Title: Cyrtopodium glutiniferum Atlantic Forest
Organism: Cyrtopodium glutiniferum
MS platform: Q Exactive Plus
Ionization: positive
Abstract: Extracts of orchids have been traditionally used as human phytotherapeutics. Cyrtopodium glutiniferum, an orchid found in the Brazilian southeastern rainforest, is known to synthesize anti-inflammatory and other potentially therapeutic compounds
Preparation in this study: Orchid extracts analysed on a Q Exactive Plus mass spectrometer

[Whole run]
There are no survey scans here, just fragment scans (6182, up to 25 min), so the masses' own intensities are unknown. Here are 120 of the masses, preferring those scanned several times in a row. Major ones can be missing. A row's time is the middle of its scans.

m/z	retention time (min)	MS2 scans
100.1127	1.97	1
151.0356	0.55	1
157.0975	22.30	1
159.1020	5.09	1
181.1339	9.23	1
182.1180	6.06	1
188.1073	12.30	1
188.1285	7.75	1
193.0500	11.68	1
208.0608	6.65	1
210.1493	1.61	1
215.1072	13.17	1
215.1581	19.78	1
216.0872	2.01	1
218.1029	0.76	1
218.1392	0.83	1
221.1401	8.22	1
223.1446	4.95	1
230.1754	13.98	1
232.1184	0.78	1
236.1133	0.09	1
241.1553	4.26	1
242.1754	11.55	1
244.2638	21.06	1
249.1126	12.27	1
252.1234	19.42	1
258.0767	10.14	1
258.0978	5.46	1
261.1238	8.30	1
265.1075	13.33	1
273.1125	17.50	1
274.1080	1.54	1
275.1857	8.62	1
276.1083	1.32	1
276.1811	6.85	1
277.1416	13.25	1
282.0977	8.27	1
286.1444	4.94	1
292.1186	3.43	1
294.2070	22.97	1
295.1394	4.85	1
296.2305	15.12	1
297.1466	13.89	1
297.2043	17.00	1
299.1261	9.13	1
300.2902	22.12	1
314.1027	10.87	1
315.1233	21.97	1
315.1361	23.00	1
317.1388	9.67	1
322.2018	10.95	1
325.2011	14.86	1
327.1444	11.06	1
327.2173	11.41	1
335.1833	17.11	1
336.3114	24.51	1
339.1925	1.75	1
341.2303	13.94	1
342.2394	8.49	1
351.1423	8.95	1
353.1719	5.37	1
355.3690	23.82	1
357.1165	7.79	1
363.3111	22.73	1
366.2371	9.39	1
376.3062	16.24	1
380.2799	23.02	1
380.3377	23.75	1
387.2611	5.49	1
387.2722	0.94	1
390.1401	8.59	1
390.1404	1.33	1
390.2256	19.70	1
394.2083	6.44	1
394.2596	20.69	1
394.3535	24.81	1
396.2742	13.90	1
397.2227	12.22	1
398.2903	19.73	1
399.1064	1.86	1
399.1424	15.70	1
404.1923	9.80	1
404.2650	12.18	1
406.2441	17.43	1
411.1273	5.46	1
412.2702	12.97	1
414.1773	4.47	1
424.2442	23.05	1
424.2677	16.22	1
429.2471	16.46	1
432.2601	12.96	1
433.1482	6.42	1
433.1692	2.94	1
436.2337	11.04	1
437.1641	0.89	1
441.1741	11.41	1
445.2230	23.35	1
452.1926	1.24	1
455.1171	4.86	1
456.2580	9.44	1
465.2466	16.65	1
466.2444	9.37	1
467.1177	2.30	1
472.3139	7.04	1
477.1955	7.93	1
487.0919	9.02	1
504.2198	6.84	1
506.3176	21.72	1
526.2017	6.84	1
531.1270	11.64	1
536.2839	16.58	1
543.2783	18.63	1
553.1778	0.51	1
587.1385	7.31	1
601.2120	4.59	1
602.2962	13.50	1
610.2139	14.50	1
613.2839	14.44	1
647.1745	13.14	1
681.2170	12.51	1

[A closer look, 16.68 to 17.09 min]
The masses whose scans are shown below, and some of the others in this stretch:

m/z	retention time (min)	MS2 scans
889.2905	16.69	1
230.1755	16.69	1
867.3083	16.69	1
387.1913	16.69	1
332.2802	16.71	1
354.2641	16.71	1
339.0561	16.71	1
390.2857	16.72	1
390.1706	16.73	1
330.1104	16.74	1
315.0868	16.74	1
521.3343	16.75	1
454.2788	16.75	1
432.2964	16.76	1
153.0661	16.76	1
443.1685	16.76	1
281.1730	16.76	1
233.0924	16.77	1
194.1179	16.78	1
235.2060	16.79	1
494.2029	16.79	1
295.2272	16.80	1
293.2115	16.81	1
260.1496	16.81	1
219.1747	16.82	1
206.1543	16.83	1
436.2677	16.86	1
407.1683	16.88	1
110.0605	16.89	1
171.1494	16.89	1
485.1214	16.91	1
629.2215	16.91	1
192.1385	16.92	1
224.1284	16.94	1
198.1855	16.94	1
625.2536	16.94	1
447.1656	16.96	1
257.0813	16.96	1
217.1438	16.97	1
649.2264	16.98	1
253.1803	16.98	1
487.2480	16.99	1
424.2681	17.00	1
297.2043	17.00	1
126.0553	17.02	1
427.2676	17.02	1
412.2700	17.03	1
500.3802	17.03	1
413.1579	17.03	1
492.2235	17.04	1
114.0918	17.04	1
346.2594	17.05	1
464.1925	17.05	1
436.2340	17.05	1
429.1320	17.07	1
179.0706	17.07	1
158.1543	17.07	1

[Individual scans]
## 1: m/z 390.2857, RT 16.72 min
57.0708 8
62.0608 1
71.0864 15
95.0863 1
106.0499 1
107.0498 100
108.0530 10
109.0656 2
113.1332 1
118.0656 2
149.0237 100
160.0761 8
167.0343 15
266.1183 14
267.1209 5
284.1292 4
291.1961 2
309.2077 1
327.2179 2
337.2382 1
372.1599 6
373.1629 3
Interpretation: Tentative composition C20H40NO6+. Confidence 0.51.
Peaks:
  57.0708 C4H9+
  71.0864 C5H11+
  107.0498 C7H7O+
  149.0237 C8H5O3+
  160.0761 C10H10NO+
  167.0343 C8H7O4+

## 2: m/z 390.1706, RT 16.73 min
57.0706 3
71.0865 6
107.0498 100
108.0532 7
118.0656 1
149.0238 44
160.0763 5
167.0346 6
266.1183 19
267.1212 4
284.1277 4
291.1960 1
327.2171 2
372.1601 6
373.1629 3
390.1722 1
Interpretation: Tentative composition C24H24NO4+. Confidence 0.64.
Peaks:
  71.0865 C5H11+
  107.0498 C7H7O+
  149.0238 C8H5O3+
  160.0763 C10H10NO+
  167.0346 C8H7O4+
  266.1183 C17H16NO2+
  390.1722 C24H24NO4+ (precursor)

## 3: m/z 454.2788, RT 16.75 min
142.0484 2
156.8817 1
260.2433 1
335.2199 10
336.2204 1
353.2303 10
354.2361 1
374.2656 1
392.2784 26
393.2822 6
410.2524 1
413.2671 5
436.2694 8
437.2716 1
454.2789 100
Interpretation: Ion C22H41NNaO7+, likely [M+Na]+ of C22H41NO7; structure open. Confidence 0.98.
Peaks:
  142.0484 C4H9NNaO3+
  392.2784 C21H39NNaO4+
  410.2524 C20H37NNaO6+
  436.2694 C22H39NNaO6+
  454.2789 C22H41NNaO7+ (precursor)

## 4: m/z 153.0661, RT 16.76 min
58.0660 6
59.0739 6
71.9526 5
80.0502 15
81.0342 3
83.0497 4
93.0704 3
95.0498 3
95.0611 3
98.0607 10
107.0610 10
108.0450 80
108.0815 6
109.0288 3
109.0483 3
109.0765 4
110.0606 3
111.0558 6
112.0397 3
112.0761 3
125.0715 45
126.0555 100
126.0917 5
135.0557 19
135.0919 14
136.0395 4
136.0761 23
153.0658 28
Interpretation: The ion is C7H9N2O2+. Confidence 0.99.
Peaks:
  80.0502 C5H6N+
  98.0607 C5H8NO+
  107.0610 C6H7N2+
  108.0450 C6H6NO+
  109.0765 C6H9N2+
  111.0558 C5H7N2O+
  125.0715 C6H9N2O+
  126.0555 C6H8NO2+
  135.0557 C7H7N2O+
  153.0658 C7H9N2O2+ (precursor)

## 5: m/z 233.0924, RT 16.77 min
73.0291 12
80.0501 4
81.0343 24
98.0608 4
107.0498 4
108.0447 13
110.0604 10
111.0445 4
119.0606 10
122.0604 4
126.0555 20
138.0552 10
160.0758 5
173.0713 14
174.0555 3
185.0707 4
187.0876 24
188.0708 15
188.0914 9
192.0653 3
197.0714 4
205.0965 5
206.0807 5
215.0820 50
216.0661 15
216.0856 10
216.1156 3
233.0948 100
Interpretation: The ion is C12H13N2O3+. Confidence 0.98.
Peaks:
  73.0291 C3H5O2+
  80.0501 C5H6N+
  81.0343 C5H5O+
  98.0608 C5H8NO+
  107.0498 C7H7O+
  108.0447 C6H6NO+
  110.0604 C6H8NO+
  111.0445 C6H7O2+
  119.0606 C7H7N2+
  122.0604 C7H8NO+
  126.0555 C6H8NO2+
  138.0552 C7H8NO2+
  160.0758 C10H10NO+
  173.0713 C10H9N2O+
  174.0555 C10H8NO2+
  187.0876 C11H11N2O+
  188.0708 C11H10NO2+
  197.0714 C12H9N2O+
  215.0820 C12H11N2O2+
  216.0661 C12H10NO3+
  233.0948 C12H13N2O3+ (precursor)

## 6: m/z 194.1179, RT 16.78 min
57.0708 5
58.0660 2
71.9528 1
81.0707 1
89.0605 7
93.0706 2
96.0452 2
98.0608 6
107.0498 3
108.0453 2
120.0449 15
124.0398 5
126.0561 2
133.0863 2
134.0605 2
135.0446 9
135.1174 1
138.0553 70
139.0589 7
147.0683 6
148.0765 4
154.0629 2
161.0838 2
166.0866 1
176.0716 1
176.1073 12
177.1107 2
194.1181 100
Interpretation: The ion is C11H16NO2+. Confidence 1.00.
Peaks:
  57.0708 C4H9+
  98.0608 C5H8NO+
  120.0449 C7H6NO+
  124.0398 C6H6NO2+
  135.0446 C8H7O2+
  138.0553 C7H8NO2+
  148.0765 C9H10NO+
  176.1073 C11H14NO+
  194.1181 C11H16NO2+ (precursor)

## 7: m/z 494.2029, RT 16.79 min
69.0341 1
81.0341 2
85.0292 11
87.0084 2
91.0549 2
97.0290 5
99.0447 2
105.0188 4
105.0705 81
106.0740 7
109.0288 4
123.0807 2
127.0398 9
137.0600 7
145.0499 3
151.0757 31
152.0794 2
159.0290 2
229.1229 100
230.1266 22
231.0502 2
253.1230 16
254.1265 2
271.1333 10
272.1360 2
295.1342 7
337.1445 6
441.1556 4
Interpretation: Ion C24H32NO10+, likely [M+NH4]+ of C24H28O10; structure open. Confidence 0.99.
Peaks:
  85.0292 C4H5O2+
  97.0290 C5H5O2+
  105.0705 C8H9+
  127.0398 C6H7O3+
  137.0600 C8H9O2+
  151.0757 C9H11O2+
  229.1229 C15H17O2+
  253.1230 C17H17O2+
  295.1342 C19H19O3+
  337.1445 C21H21O4+

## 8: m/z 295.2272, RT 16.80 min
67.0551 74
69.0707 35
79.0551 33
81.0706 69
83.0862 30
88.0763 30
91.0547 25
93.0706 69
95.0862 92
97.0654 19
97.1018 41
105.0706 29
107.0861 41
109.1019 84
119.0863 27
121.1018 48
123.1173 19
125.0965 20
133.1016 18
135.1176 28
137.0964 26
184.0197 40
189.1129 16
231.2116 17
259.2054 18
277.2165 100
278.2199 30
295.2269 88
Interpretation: The ion is C18H31O3+. Confidence 1.00.
Peaks:
  67.0551 C5H7+
  69.0707 C5H9+
  79.0551 C6H7+
  81.0706 C6H9+
  83.0862 C6H11+
  91.0547 C7H7+
  93.0706 C7H9+
  95.0862 C7H11+
  97.0654 C6H9O+
  97.1018 C7H13+
  105.0706 C8H9+
  107.0861 C8H11+
  109.1019 C8H13+
  119.0863 C9H11+
  121.1018 C9H13+
  123.1173 C9H15+
  125.0965 C8H13O+
  133.1016 C10H13+
  135.1176 C10H15+
  137.0964 C9H13O+
  231.2116 C17H27+
  295.2269 C18H31O3+ (precursor)

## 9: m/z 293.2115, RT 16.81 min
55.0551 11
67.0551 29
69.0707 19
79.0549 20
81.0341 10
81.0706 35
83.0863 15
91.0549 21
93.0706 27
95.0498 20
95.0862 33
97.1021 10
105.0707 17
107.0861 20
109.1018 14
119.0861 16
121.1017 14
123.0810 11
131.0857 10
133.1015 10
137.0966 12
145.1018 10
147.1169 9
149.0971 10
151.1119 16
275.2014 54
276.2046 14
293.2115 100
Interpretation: The ion is C18H29O3+. Confidence 1.00.
Peaks:
  55.0551 C4H7+
  67.0551 C5H7+
  69.0707 C5H9+
  79.0549 C6H7+
  81.0341 C5H5O+
  81.0706 C6H9+
  83.0863 C6H11+
  91.0549 C7H7+
  93.0706 C7H9+
  95.0498 C6H7O+
  95.0862 C7H11+
  97.1021 C7H13+
  105.0707 C8H9+
  107.0861 C8H11+
  109.1018 C8H13+
  119.0861 C9H11+
  121.1017 C9H13+
  123.0810 C8H11O+
  131.0857 C10H11+
  133.1015 C10H13+
  137.0966 C9H13O+
  145.1018 C11H13+
  147.1169 C11H15+
  149.0971 C10H13O+
  151.1119 C10H15O+
  275.2014 C18H27O2+
  293.2115 C18H29O3+ (precursor)

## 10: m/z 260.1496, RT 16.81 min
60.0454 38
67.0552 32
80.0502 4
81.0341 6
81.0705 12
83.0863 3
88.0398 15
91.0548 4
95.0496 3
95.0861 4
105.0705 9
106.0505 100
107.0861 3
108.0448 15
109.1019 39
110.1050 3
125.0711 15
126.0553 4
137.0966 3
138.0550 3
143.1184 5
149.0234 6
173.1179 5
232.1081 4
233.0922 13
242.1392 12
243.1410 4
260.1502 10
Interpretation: Ion C12H22NO5+, likely [M+H]+ of C12H21NO5; structure open. Confidence 0.96.
Peaks:
  60.0454 C2H6NO+
  67.0552 C5H7+
  80.0502 C5H6N+
  81.0341 C5H5O+
  81.0705 C6H9+
  88.0398 C3H6NO2+
  105.0705 C8H9+
  106.0505 C3H8NO3+
  108.0448 C6H6NO+
  109.1019 C8H13+
  126.0553 C6H8NO2+
  173.1179 C9H17O3+
  242.1392 C12H20NO4+
  260.1502 C12H22NO5+ (precursor)

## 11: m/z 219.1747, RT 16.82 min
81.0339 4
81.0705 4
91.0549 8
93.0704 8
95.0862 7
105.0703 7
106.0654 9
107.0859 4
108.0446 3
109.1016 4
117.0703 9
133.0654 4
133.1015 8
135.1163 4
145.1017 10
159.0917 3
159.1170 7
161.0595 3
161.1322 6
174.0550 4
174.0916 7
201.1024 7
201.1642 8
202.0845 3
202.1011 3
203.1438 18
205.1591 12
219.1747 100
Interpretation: The ion is C15H23O+. Confidence 1.00.
Peaks:
  81.0339 C5H5O+
  81.0705 C6H9+
  91.0549 C7H7+
  93.0704 C7H9+
  95.0862 C7H11+
  105.0703 C8H9+
  107.0859 C8H11+
  109.1016 C8H13+
  117.0703 C9H9+
  133.0654 C9H9O+
  133.1015 C10H13+
  145.1017 C11H13+
  159.1170 C12H15+
  201.1642 C15H21+
  203.1438 C14H19O+
  205.1591 C14H21O+
  219.1747 C15H23O+ (precursor)

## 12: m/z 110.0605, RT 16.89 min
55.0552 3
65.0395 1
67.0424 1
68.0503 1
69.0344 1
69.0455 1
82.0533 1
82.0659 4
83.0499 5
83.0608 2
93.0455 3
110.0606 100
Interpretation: The ion is C6H8NO+. Confidence 0.95.
Peaks:
  55.0552 C4H7+
  65.0395 C5H5+
  68.0503 C4H6N+
  69.0344 C4H5O+
  82.0659 C5H8N+
  83.0499 C5H7O+
  110.0606 C6H8NO+ (precursor)

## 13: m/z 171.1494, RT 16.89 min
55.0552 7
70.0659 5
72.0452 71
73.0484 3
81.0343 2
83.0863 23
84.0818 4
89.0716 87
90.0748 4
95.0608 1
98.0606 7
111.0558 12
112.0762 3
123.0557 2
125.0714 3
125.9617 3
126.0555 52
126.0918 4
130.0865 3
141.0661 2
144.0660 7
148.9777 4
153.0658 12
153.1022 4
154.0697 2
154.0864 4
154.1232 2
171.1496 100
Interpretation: Ion C9H19N2O+, likely [M+H]+ of C9H18N2O; structure open. Confidence 0.95.
Peaks:
  55.0552 C4H7+
  70.0659 C4H8N+
  72.0452 C3H6NO+
  83.0863 C6H11+
  84.0818 C5H10N+
  89.0716 C3H9N2O+
  98.0606 C5H8NO+
  126.0918 C7H12NO+
  171.1496 C9H19N2O+ (precursor)
Ranked candidates for C9H18N2O [M+H]+:
  3-Cyclohexyl-1,1-dimethylurea, CN(C)C(=O)NC1CCCCC1 0.20
  none of these 0.80

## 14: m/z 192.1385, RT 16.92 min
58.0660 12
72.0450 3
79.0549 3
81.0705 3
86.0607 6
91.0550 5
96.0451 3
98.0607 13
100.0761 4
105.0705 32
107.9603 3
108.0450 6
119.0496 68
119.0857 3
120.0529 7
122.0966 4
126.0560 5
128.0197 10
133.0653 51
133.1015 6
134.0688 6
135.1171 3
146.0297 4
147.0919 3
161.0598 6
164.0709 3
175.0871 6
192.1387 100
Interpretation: The ion is C12H18NO+. Confidence 0.99.
Peaks:
  58.0660 C3H8N+
  79.0549 C6H7+
  86.0607 C4H8NO+
  91.0550 C7H7+
  96.0451 C5H6NO+
  98.0607 C5H8NO+
  100.0761 C5H10NO+
  105.0705 C8H9+
  108.0450 C6H6NO+
  119.0496 C8H7O+
  119.0857 C9H11+
  122.0966 C8H12N+
  133.0653 C9H9O+
  133.1015 C10H13+
  135.1171 C10H15+
  192.1387 C12H18NO+ (precursor)

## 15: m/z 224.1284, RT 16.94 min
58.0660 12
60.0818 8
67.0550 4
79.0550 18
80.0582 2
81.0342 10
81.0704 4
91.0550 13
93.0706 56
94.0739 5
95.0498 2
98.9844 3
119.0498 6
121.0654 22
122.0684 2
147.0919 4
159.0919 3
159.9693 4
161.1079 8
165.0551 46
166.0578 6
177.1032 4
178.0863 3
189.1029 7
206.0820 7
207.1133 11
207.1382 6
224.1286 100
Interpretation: The ion is C12H18NO3+. Confidence 1.00.
Peaks:
  58.0660 C3H8N+
  60.0818 C3H10N+
  67.0550 C5H7+
  79.0550 C6H7+
  81.0342 C5H5O+
  81.0704 C6H9+
  91.0550 C7H7+
  93.0706 C7H9+
  119.0498 C8H7O+
  121.0654 C8H9O+
  165.0551 C9H9O3+
  178.0863 C10H12NO2+
  224.1286 C12H18NO3+ (precursor)
Ranked candidates for C12H18NO3 [M]+:
  tyrosine betaine, C[N+](C)(C)C(Cc1ccc(O)cc1)C(=O)O 0.10
  C[N+](C)(C)CC(OC(=O)O)c1ccccc1 (in silico) 0.05
  none of these 0.85

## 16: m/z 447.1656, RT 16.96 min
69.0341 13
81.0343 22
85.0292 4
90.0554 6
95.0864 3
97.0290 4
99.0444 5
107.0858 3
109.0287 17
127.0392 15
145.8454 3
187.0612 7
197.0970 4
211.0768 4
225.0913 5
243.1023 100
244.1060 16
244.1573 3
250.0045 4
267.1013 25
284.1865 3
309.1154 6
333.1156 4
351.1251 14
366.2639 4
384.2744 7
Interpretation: Ion C23H27O9+, likely [M+H]+ of C23H26O9; structure open. Confidence 1.00.
Peaks:
  69.0341 C4H5O+
  81.0343 C5H5O+
  97.0290 C5H5O2+
  99.0444 C5H7O2+
  109.0287 C6H5O2+
  127.0392 C6H7O3+
  187.0612 C8H11O5+
  197.0970 C14H13O+
  225.0913 C15H13O2+
  243.1023 C15H15O3+
  351.1251 C21H19O5+

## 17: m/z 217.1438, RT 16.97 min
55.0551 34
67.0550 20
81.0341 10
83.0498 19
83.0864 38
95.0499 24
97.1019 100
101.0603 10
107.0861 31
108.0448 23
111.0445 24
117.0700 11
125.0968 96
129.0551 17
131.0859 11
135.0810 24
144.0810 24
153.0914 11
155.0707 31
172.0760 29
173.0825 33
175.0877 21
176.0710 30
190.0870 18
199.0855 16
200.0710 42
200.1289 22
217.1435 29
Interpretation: The ion is C11H21O4+. Confidence 1.00.
Peaks:
  55.0551 C4H7+
  67.0550 C5H7+
  81.0341 C5H5O+
  83.0498 C5H7O+
  83.0864 C6H11+
  95.0499 C6H7O+
  97.1019 C7H13+
  101.0603 C5H9O2+
  107.0861 C8H11+
  111.0445 C6H7O2+
  117.0700 C9H9+
  125.0968 C8H13O+
  129.0551 C6H9O3+
  131.0859 C10H11+
  135.0810 C9H11O+
  153.0914 C9H13O2+
  155.0707 C8H11O3+
  173.0825 C8H13O4+
  217.1435 C11H21O4+ (precursor)
Ranked candidates for C11H20O4 [M+H]+:
  Dimethyl azelate, COC(=O)CCCCCCCC(=O)OC 0.46
  azelaic acid monoethyl ester, CCOC(=O)CCCCCCCC(=O)O 0.24
  none of these 0.30

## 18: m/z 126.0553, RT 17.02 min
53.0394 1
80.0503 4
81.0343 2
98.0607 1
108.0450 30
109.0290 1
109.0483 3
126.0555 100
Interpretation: The ion is C6H8NO2+. Confidence 1.00.
Peaks:
  80.0503 C5H6N+
  81.0343 C5H5O+
  108.0450 C6H6NO+
  126.0555 C6H8NO2+ (precursor)

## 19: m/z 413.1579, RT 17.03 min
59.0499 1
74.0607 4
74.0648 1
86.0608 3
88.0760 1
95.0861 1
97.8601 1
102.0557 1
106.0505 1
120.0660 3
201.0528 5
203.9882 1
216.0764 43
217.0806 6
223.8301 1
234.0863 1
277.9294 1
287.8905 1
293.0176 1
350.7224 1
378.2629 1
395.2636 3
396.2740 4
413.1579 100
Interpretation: Ion C21H26NaO7+, likely [M+Na]+ of C21H26O7; structure open. Confidence 0.95.
Peaks:
  201.0528 C10H10NaO3+
  216.0764 C11H13NaO3+•
  413.1579 C21H26NaO7+ (precursor)
Ranked candidates for C21H26O7 [M+Na]+:
  C=CCc1cc(OC)c(OC(CO)C(O)c2ccc(O)c(OC)c2)c(OC)c1 (in silico) 0.07
  C=CCc1cc(OC)c(OC(C)C(O)c2cc(O)c(O)c(OC)c2)c(OC)c1 (in silico) 0.06
  none of these 0.87

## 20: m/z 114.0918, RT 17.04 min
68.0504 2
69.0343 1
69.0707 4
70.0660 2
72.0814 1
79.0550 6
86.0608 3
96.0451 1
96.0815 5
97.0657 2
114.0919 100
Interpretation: The ion is C6H12NO+. Confidence 1.00.
Peaks:
  68.0504 C4H6N+
  69.0343 C4H5O+
  69.0707 C5H9+
  70.0660 C4H8N+
  72.0814 C4H10N+
  79.0550 C6H7+
  86.0608 C4H8NO+
  96.0815 C6H10N+
  97.0657 C6H9O+
  114.0919 C6H12NO+ (precursor)

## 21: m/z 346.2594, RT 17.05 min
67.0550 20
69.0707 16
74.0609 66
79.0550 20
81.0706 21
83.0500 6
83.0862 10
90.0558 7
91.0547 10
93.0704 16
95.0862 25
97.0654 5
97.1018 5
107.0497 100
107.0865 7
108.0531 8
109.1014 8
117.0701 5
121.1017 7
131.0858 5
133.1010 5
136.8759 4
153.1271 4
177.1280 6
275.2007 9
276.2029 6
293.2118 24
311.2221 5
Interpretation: The ion is C18H36NO5+. Confidence 1.00.
Peaks:
  67.0550 C5H7+
  69.0707 C5H9+
  74.0609 C3H8NO+
  79.0550 C6H7+
  81.0706 C6H9+
  83.0500 C5H7O+
  83.0862 C6H11+
  90.0558 C3H8NO2+
  91.0547 C7H7+
  93.0704 C7H9+
  95.0862 C7H11+
  97.0654 C6H9O+
  97.1018 C7H13+
  107.0497 C7H7O+
  107.0865 C8H11+
  109.1014 C8H13+
  117.0701 C9H9+
  121.1017 C9H13+
  131.0858 C10H11+
  133.1010 C10H13+
  177.1280 C12H17O+
  293.2118 C18H29O3+

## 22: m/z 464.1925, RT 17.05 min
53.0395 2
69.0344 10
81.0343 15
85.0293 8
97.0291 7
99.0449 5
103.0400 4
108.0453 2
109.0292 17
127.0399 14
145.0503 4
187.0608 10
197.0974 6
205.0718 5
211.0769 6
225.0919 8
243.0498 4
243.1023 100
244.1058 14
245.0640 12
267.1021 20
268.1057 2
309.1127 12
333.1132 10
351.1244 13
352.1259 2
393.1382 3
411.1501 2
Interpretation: Ion C23H30NO9+, likely [M+NH4]+ of C23H26O9; structure open. Confidence 1.00.
Peaks:
  69.0344 C4H5O+
  81.0343 C5H5O+
  85.0293 C4H5O2+
  97.0291 C5H5O2+
  99.0449 C5H7O2+
  109.0292 C6H5O2+
  127.0399 C6H7O3+
  187.0608 C8H11O5+
  197.0974 C14H13O+
  205.0718 C8H13O6+
  211.0769 C14H11O2+
  225.0919 C15H13O2+
  243.1023 C15H15O3+
  267.1021 C17H15O3+
  333.1132 C21H17O4+
  351.1244 C21H19O5+

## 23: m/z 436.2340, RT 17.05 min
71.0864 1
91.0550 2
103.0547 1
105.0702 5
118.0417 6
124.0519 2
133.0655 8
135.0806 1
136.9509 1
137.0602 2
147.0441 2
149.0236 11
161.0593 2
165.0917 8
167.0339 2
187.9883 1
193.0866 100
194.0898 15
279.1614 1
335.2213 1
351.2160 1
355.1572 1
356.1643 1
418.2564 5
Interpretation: Ion C23H34NO7+, likely [M+NH4]+ of C23H30O7; structure open. Confidence 1.00.
Peaks:
  105.0702 C8H9+
  133.0655 C9H9O+
  149.0236 C8H5O3+
  165.0917 C10H13O2+
  193.0866 C11H13O3+
Ranked candidates for C23H30O7 [M+NH4]+:
  C=CCc1cc(OC)c(OC(C)C(O)c2cc(OC)c(OC)c(OC)c2)c(OC)c1 0.25
  C=CCc1cc(OC)c(OC(C)C(OC)c2cc(OC)c(O)c(OC)c2)c(OC)c1 (in silico) 0.09
  none of these 0.66

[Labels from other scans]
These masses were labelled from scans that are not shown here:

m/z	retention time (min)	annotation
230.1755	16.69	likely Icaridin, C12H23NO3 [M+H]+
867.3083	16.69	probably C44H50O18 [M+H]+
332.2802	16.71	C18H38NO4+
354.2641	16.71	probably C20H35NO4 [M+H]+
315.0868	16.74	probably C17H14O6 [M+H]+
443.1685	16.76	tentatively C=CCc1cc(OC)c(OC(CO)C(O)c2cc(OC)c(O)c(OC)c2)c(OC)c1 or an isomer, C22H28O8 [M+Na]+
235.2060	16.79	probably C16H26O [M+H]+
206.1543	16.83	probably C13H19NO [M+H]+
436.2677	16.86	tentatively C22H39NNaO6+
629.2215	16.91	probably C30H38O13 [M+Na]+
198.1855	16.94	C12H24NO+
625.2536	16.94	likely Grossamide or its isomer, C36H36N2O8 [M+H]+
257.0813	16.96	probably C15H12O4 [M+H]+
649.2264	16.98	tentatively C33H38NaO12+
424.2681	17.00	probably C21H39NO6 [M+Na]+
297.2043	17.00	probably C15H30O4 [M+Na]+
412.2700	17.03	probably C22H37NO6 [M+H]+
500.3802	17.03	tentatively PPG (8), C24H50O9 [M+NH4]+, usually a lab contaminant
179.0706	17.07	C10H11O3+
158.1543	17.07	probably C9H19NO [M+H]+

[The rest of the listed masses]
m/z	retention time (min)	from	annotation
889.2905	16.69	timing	probably [M+Na]+ of the molecule that gives 867.3083 (C44H50O18)
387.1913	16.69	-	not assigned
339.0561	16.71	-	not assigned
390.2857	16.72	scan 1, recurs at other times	tentatively C20H40NO6+ (perhaps background, or a peak's tail)
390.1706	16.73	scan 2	tentatively C24H24NO4+
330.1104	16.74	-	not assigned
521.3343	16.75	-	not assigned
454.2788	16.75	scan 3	probably C22H41NO7 [M+Na]+
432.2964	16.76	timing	probably [M+H]+ of the molecule that gives 454.2788 (C22H41NO7)
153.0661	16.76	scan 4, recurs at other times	C7H9N2O2+ (perhaps background, or a peak's tail)
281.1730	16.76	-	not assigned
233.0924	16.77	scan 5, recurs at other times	C12H13N2O3+ (perhaps background, or a peak's tail)
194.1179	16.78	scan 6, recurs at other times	C11H16NO2+ (perhaps background, or a peak's tail)
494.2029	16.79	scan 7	probably C24H28O10 [M+NH4]+
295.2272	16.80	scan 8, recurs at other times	C18H31O3+ (perhaps background, or a peak's tail)
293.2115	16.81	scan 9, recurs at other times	C18H29O3+ (perhaps background, or a peak's tail)
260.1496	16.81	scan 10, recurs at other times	probably C12H21NO5 [M+H]+ (perhaps background, or a peak's tail)
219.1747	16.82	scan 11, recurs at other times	C15H23O+ (perhaps background, or a peak's tail)
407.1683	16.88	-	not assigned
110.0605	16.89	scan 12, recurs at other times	C6H8NO+ (perhaps background, or a peak's tail)
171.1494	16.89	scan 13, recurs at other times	probably C9H18N2O [M+H]+ (perhaps background, or a peak's tail)
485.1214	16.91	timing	probably [M+K]+ of the molecule that gives 447.1656 (C23H26O9)
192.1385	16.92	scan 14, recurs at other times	C12H18NO+ (perhaps background, or a peak's tail)
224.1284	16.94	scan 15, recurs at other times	C12H18NO3+ (perhaps background, or a peak's tail)
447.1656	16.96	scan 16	probably C23H26O9 [M+H]+
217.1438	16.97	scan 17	C11H21O4+
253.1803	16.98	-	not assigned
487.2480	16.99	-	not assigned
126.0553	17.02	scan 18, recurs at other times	C6H8NO2+ (perhaps background, or a peak's tail)
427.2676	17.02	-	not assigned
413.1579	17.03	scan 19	probably C21H26O7 [M+Na]+
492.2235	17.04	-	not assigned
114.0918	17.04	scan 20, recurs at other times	C6H12NO+ (perhaps background, or a peak's tail)
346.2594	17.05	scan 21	C18H36NO5+
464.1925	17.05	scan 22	probably C23H26O9 [M+NH4]+
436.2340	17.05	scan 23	probably C23H30O7 [M+NH4]+
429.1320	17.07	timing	probably [M+K]+ of the molecule that gives 413.1579 (C21H26O7)

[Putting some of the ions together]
- At 16.69 min, 2 masses probably come from one molecule, C44H50O18: 867.3083 [M+H]+ and 889.2905 [M+Na]+.
- At 16.75 min, 2 masses probably come from one molecule, C22H41NO7: 454.2788 [M+Na]+ and 432.2964 [M+H]+.
- At 16.96 min, 2 masses probably come from one molecule, C23H26O9: 447.1656 [M+H]+ and 485.1214 [M+K]+.
- At 17.03 min, 2 masses probably come from one molecule, C21H26O7: 413.1579 [M+Na]+ and 429.1320 [M+K]+.